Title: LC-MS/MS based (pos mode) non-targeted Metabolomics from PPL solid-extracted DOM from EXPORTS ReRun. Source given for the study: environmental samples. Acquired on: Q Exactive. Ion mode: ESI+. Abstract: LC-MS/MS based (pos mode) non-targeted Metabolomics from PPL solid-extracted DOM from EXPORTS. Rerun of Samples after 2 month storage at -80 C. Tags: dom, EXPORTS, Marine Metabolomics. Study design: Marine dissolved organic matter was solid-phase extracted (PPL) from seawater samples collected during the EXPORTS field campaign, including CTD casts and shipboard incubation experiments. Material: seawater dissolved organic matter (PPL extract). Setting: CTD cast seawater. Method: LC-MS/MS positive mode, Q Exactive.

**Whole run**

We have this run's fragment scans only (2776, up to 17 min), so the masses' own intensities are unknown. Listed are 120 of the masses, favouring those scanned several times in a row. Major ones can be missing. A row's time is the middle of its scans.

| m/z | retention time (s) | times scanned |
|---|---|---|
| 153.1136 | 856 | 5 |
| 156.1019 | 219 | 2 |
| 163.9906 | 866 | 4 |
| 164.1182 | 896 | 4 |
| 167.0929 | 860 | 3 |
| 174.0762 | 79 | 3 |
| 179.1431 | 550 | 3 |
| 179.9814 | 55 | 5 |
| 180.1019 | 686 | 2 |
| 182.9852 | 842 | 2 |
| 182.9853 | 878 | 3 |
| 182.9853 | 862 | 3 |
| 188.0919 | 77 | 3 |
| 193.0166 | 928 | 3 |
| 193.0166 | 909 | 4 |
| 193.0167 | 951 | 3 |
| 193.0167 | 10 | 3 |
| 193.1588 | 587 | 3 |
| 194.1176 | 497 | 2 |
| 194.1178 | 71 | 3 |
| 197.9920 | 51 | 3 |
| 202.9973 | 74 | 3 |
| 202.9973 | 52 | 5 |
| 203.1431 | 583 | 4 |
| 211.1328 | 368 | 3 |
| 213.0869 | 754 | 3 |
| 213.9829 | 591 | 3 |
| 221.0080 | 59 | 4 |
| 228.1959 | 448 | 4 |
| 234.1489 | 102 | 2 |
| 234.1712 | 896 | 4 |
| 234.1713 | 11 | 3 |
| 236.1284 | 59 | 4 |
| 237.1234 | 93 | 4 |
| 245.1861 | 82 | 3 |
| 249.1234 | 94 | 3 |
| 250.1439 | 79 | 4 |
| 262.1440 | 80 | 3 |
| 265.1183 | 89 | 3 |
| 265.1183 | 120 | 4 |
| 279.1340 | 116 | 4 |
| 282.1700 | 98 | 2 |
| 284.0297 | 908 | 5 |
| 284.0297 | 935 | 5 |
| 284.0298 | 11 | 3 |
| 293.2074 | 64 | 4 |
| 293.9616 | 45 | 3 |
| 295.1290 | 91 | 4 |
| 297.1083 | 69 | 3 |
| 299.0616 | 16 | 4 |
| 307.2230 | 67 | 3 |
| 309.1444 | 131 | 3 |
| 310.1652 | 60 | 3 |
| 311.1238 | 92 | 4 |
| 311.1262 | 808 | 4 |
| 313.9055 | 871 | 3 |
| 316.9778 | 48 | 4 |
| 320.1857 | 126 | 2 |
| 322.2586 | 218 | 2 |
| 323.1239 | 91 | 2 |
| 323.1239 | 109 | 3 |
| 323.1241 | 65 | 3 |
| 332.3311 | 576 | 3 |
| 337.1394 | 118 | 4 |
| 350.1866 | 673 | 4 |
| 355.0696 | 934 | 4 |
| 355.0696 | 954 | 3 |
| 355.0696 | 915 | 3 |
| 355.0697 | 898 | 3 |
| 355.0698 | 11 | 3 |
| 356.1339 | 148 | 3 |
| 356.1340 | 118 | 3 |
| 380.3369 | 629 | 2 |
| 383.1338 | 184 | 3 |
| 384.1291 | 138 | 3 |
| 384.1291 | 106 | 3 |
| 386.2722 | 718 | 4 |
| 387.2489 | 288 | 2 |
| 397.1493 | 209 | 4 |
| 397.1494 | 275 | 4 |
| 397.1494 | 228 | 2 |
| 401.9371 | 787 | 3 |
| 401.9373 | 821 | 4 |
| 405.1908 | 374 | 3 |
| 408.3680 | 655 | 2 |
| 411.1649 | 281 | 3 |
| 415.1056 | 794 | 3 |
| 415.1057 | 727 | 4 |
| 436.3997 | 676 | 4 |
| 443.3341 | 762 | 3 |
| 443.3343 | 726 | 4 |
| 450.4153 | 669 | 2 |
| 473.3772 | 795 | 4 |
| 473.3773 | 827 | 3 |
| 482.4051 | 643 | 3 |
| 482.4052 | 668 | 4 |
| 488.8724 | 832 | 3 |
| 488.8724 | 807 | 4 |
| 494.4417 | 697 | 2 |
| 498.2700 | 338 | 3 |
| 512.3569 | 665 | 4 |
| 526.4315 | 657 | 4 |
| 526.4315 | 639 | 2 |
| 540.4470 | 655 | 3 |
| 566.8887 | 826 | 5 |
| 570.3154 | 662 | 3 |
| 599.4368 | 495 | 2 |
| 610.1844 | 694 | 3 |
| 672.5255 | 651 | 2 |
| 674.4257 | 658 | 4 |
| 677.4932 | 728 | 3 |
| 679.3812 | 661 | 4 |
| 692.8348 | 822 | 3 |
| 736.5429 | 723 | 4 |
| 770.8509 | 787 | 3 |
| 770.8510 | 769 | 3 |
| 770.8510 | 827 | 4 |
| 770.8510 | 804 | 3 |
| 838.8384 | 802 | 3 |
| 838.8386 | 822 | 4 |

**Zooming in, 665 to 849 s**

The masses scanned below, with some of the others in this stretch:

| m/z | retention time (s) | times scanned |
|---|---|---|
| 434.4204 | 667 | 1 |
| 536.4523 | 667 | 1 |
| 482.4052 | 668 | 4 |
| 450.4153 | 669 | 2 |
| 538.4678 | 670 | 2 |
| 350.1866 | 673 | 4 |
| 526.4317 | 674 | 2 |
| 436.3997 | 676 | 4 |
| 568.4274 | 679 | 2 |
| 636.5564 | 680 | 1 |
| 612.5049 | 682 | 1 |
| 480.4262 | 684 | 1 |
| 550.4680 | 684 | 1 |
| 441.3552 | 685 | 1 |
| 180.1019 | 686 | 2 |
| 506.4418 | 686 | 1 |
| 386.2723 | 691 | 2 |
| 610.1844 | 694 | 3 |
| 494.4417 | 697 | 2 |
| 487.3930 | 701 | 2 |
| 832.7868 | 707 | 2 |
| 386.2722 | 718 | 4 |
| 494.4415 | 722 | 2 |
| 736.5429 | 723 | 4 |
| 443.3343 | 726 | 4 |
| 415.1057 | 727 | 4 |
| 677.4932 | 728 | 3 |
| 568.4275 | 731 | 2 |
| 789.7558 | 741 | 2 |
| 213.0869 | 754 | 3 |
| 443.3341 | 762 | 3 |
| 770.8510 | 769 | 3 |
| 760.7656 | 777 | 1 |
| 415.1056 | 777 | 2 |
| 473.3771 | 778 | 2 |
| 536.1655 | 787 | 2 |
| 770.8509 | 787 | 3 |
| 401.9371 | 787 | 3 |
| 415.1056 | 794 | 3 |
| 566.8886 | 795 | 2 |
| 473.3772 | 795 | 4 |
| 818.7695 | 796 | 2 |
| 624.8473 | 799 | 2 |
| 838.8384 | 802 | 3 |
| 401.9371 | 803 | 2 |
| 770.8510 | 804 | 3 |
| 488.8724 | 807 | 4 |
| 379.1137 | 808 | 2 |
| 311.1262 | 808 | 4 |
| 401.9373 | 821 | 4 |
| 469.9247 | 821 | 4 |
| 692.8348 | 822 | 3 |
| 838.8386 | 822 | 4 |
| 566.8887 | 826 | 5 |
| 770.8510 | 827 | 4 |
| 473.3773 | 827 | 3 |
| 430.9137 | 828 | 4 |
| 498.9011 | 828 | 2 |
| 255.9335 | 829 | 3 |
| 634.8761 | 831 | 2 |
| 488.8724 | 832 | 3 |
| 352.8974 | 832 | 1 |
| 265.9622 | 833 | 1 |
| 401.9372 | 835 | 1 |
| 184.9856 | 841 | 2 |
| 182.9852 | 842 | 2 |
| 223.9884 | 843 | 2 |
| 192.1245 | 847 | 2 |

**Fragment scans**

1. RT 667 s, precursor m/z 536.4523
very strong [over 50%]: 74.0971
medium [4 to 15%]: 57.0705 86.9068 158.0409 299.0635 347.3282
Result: Best ion formula, uncertain: C29H62NO7+. This ion alone may not settle the call. Confidence 0.88.
Fragment ions:
  74.0971 C4H12N+
  57.0705 C4H9+

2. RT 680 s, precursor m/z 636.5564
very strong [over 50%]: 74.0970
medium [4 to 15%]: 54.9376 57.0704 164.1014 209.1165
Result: Best ion formula, uncertain: C39H74NO5+. Confidence 0.52.
Fragment ions:
  57.0704 C4H9+

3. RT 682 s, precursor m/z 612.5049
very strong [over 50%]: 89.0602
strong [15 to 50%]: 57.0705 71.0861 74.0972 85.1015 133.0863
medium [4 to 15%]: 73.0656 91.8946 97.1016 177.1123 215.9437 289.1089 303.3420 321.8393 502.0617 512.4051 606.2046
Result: The ion is C32H70NO9+. Confidence 1.00.
Fragment ions:
  97.1016 C7H13+
  85.1015 C6H13+
  73.0656 C4H9O+
  71.0861 C5H11+
  57.0705 C4H9+

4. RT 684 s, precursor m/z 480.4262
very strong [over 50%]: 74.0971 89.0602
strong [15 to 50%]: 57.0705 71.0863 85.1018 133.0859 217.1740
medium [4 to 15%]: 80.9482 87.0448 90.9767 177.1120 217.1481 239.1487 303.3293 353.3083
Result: The ion is C26H58NO6+. Confidence 0.98.
Fragment ions:
  239.1487 C10H23O6+
  87.0448 C4H7O2+
  85.1018 C6H13+
  71.0863 C5H11+
  57.0705 C4H9+

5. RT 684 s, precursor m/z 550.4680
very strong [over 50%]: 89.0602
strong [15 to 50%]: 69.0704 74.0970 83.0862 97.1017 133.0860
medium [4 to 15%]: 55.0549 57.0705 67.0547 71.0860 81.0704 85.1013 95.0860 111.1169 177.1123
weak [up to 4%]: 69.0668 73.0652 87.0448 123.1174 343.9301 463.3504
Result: [M+NH4]+ of C30H60O7; a weak lead is CCCCCCCCC=CCCCCCCCCOCCOCCOCCOCCOCCOCCO or something close to it. Confidence 0.63.
Fragment ions:
  111.1169 C8H15+
  97.1017 C7H13+
  95.0860 C7H11+
  85.1013 C6H13+
  83.0862 C6H11+
  81.0704 C6H9+
  71.0860 C5H11+
  69.0704 C5H9+
  67.0547 C5H7+
  57.0705 C4H9+
  55.0549 C4H7+

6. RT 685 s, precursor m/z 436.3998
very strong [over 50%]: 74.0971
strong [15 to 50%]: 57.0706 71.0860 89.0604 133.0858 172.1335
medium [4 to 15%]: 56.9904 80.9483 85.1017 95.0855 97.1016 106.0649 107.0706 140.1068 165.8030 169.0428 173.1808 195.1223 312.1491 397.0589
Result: The ion is C24H54NO5+. Confidence 0.99. Class: Organooxygen compounds.
Fragment ions:
  195.1223 C8H19O5+
  172.1335 C9H18NO2+
  107.0706 C4H11O3+
  97.1016 C7H13+
  95.0855 C7H11+
  85.1017 C6H13+
  71.0860 C5H11+
  57.0706 C4H9+

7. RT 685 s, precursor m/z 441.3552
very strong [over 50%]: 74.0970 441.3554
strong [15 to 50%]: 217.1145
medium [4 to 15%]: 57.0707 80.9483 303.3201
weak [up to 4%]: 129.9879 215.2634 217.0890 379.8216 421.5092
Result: The ion is C24H50NaO5+. This ion alone may not settle the call. Some main peaks are unassigned, so the spectrum may be mixed.

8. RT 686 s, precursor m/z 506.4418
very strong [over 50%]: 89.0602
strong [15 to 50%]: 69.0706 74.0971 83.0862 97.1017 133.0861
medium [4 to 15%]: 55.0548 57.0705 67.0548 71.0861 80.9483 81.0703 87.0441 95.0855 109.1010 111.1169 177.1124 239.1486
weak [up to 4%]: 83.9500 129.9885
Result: [M+NH4]+ of C28H56O6; a weak lead is CCCCCCCCC=CCCCCCCCCOCCOCCOCCOCCOCCO or something close to it. Confidence 0.60.
Fragment ions:
  111.1169 C8H15+
  109.1010 C8H13+
  97.1017 C7H13+
  95.0855 C7H11+
  87.0441 C4H7O2+
  83.0862 C6H11+
  81.0703 C6H9+
  71.0861 C5H11+
  69.0706 C5H9+
  67.0548 C5H7+
  57.0705 C4H9+
  55.0548 C4H7+

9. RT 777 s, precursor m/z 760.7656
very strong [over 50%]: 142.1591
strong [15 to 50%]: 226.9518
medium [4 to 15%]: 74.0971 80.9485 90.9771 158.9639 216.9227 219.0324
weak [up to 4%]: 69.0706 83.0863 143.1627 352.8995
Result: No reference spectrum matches. No confident formula. Fragments with one fitting formula: 142.1591 C9H20N+, 74.0971 C4H12N+.

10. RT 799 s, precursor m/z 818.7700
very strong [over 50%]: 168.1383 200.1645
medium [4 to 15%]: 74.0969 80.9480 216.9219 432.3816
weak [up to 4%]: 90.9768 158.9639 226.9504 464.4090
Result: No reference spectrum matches. No confident formula. Fragments with one fitting formula: 168.1383 C10H18NO+, 74.0969 C4H12N+.

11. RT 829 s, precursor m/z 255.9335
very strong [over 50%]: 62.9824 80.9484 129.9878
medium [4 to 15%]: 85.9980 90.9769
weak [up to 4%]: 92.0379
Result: Reads as inorganic or metal-containing ion. Confidence 0.80.

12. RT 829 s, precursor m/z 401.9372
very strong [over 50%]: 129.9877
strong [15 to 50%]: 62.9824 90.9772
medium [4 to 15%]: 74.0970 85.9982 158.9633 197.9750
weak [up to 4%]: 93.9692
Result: Reads as inorganic or metal-containing ion. Confidence 0.80.

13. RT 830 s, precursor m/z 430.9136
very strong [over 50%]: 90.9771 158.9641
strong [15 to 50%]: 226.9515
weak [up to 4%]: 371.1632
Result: Reads as salt cluster ion. Confidence 0.84.

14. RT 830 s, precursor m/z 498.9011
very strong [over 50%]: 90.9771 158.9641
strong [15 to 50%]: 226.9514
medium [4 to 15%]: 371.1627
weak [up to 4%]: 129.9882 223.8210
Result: Reads as salt cluster ion. Confidence 0.96.

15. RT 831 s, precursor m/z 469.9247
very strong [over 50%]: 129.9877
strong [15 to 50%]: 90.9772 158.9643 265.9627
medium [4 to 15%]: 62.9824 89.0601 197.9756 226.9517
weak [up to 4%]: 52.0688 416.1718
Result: Reads as inorganic or metal-containing ion. Confidence 0.80.

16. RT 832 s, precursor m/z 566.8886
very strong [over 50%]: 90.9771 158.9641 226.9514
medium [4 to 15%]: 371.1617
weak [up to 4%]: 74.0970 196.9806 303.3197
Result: Reads as salt cluster ion. Confidence 0.80.

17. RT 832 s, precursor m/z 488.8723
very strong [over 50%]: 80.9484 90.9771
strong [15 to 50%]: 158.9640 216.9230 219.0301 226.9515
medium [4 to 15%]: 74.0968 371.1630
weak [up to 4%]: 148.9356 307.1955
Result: Reads as inorganic or metal-containing ion. Confidence 0.80.

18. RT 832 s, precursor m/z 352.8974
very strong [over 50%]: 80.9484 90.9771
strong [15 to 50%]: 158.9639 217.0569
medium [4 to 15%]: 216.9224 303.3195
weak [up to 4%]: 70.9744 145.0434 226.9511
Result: Reads as inorganic or metal-containing ion. Confidence 0.80.

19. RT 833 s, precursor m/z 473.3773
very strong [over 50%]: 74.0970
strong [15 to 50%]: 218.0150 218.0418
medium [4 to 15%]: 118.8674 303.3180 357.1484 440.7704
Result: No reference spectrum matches. Formula candidates: C26H53N2O3S+ 0.08. Fragments with one fitting formula: 74.0970 C4H12N+.

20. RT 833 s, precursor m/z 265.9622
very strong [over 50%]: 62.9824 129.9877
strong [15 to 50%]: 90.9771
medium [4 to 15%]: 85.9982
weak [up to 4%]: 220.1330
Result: Reads as inorganic or metal-containing ion. Confidence 0.80.

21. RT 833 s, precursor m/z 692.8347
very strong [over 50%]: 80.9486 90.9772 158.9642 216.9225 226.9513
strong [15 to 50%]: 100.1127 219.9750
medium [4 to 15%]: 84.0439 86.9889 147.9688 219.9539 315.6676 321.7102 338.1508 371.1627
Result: Reads as inorganic or metal-containing ion. Confidence 0.80.

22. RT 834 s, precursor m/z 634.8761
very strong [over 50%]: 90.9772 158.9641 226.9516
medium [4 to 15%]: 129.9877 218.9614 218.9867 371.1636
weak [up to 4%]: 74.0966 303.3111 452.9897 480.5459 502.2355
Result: Reads as salt cluster ion. Confidence 0.80.

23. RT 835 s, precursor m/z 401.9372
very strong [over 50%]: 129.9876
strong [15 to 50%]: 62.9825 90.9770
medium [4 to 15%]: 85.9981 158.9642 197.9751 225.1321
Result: Reads as inorganic or metal-containing ion. Confidence 0.80.

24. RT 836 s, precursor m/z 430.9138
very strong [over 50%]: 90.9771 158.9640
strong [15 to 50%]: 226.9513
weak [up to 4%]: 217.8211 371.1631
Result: Reads as salt cluster ion. Confidence 0.84.

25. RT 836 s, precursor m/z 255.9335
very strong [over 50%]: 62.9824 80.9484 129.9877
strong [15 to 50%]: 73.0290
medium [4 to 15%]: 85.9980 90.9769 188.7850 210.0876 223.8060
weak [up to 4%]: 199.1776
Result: Reads as inorganic or metal-containing ion. Confidence 0.80.

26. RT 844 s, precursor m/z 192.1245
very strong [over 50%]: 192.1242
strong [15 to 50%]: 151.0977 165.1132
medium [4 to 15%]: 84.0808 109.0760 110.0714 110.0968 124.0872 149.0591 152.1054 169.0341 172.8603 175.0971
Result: The ion is C9H14N5+. Confidence 1.00.
Fragment ions:
  192.1242 C9H14N5+ (precursor)
  165.1132 C8H13N4+ loss of HCN
  152.1054 C7H12N4+•
  151.0977 C7H11N4+ loss of C2H3N
  124.0872 C6H10N3+ loss of C3H4N2
  110.0968 C7H12N+ loss of C2H2N4
  110.0714 C5H8N3+ loss of C4H6N2
  109.0760 C6H9N2+ loss of C3H5N3
  84.0808 C5H10N+

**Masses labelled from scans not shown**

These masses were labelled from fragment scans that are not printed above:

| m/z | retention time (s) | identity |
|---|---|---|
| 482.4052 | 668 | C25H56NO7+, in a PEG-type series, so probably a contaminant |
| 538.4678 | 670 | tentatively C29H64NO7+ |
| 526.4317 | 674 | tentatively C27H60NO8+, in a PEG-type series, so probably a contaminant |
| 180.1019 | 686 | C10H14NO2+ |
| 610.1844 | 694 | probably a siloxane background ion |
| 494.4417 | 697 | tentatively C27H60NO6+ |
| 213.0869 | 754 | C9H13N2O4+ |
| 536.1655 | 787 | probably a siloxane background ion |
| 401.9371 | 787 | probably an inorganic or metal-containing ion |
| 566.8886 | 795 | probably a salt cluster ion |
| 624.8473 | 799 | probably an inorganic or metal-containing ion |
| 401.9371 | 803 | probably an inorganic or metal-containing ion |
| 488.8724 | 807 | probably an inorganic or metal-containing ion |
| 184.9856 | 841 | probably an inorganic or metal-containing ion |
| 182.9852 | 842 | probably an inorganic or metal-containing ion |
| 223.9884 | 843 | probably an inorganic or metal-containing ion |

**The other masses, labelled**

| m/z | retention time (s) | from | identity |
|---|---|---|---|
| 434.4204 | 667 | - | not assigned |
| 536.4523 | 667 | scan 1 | tentatively C29H62NO7+ |
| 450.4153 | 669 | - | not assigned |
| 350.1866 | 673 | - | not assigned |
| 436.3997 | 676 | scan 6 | C24H54NO5+ |
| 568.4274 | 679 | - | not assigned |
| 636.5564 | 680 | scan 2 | tentatively C39H74NO5+ |
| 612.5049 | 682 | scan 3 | C32H70NO9+ |
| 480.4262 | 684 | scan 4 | C26H58NO6+ |
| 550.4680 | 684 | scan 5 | tentatively CCCCCCCCC=CCCCCCCCCOCCOCCOCCOCCOCCOCCO or an isomer, C30H60O7 [M+NH4]+, usually a lab contaminant |
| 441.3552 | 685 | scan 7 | probably C24H50NaO5+ (the spectrum may be mixed) |
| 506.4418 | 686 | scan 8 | tentatively CCCCCCCCC=CCCCCCCCCOCCOCCOCCOCCOCCO or an isomer, C28H56O6 [M+NH4]+, usually a lab contaminant |
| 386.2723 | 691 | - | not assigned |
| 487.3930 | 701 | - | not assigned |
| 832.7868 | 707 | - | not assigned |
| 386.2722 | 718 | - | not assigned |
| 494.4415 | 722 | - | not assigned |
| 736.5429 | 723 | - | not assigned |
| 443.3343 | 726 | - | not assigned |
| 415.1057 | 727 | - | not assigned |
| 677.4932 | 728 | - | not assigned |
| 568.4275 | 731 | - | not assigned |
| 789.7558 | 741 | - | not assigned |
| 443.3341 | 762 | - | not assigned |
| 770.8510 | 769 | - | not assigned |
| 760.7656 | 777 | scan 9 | not assigned |
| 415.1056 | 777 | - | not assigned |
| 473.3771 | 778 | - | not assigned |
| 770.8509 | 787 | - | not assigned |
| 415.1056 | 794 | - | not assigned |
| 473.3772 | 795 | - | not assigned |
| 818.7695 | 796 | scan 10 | not assigned |
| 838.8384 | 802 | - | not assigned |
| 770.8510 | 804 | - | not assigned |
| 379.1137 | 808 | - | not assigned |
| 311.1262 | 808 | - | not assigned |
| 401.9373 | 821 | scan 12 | probably an inorganic or metal-containing ion |
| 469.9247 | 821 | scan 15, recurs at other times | probably an inorganic or metal-containing ion (perhaps background, or a peak's tail) |
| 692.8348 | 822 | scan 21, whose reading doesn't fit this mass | not assigned |
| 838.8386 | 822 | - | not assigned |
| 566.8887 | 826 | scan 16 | probably a salt cluster ion |
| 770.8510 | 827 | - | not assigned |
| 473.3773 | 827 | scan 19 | not assigned |
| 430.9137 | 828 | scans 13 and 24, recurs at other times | probably a salt cluster ion (perhaps background, or a peak's tail) |
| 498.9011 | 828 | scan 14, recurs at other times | probably a salt cluster ion (perhaps background, or a peak's tail) |
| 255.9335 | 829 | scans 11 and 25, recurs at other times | probably an inorganic or metal-containing ion (perhaps background, or a peak's tail) |
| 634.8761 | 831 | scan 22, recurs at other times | probably a salt cluster ion (perhaps background, or a peak's tail) |
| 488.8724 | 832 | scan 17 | probably an inorganic or metal-containing ion |
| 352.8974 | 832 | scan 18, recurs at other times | probably an inorganic or metal-containing ion (perhaps background, or a peak's tail) |
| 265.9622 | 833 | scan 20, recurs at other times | probably an inorganic or metal-containing ion (perhaps background, or a peak's tail) |
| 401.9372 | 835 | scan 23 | probably an inorganic or metal-containing ion |
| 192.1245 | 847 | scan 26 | C9H14N5+ |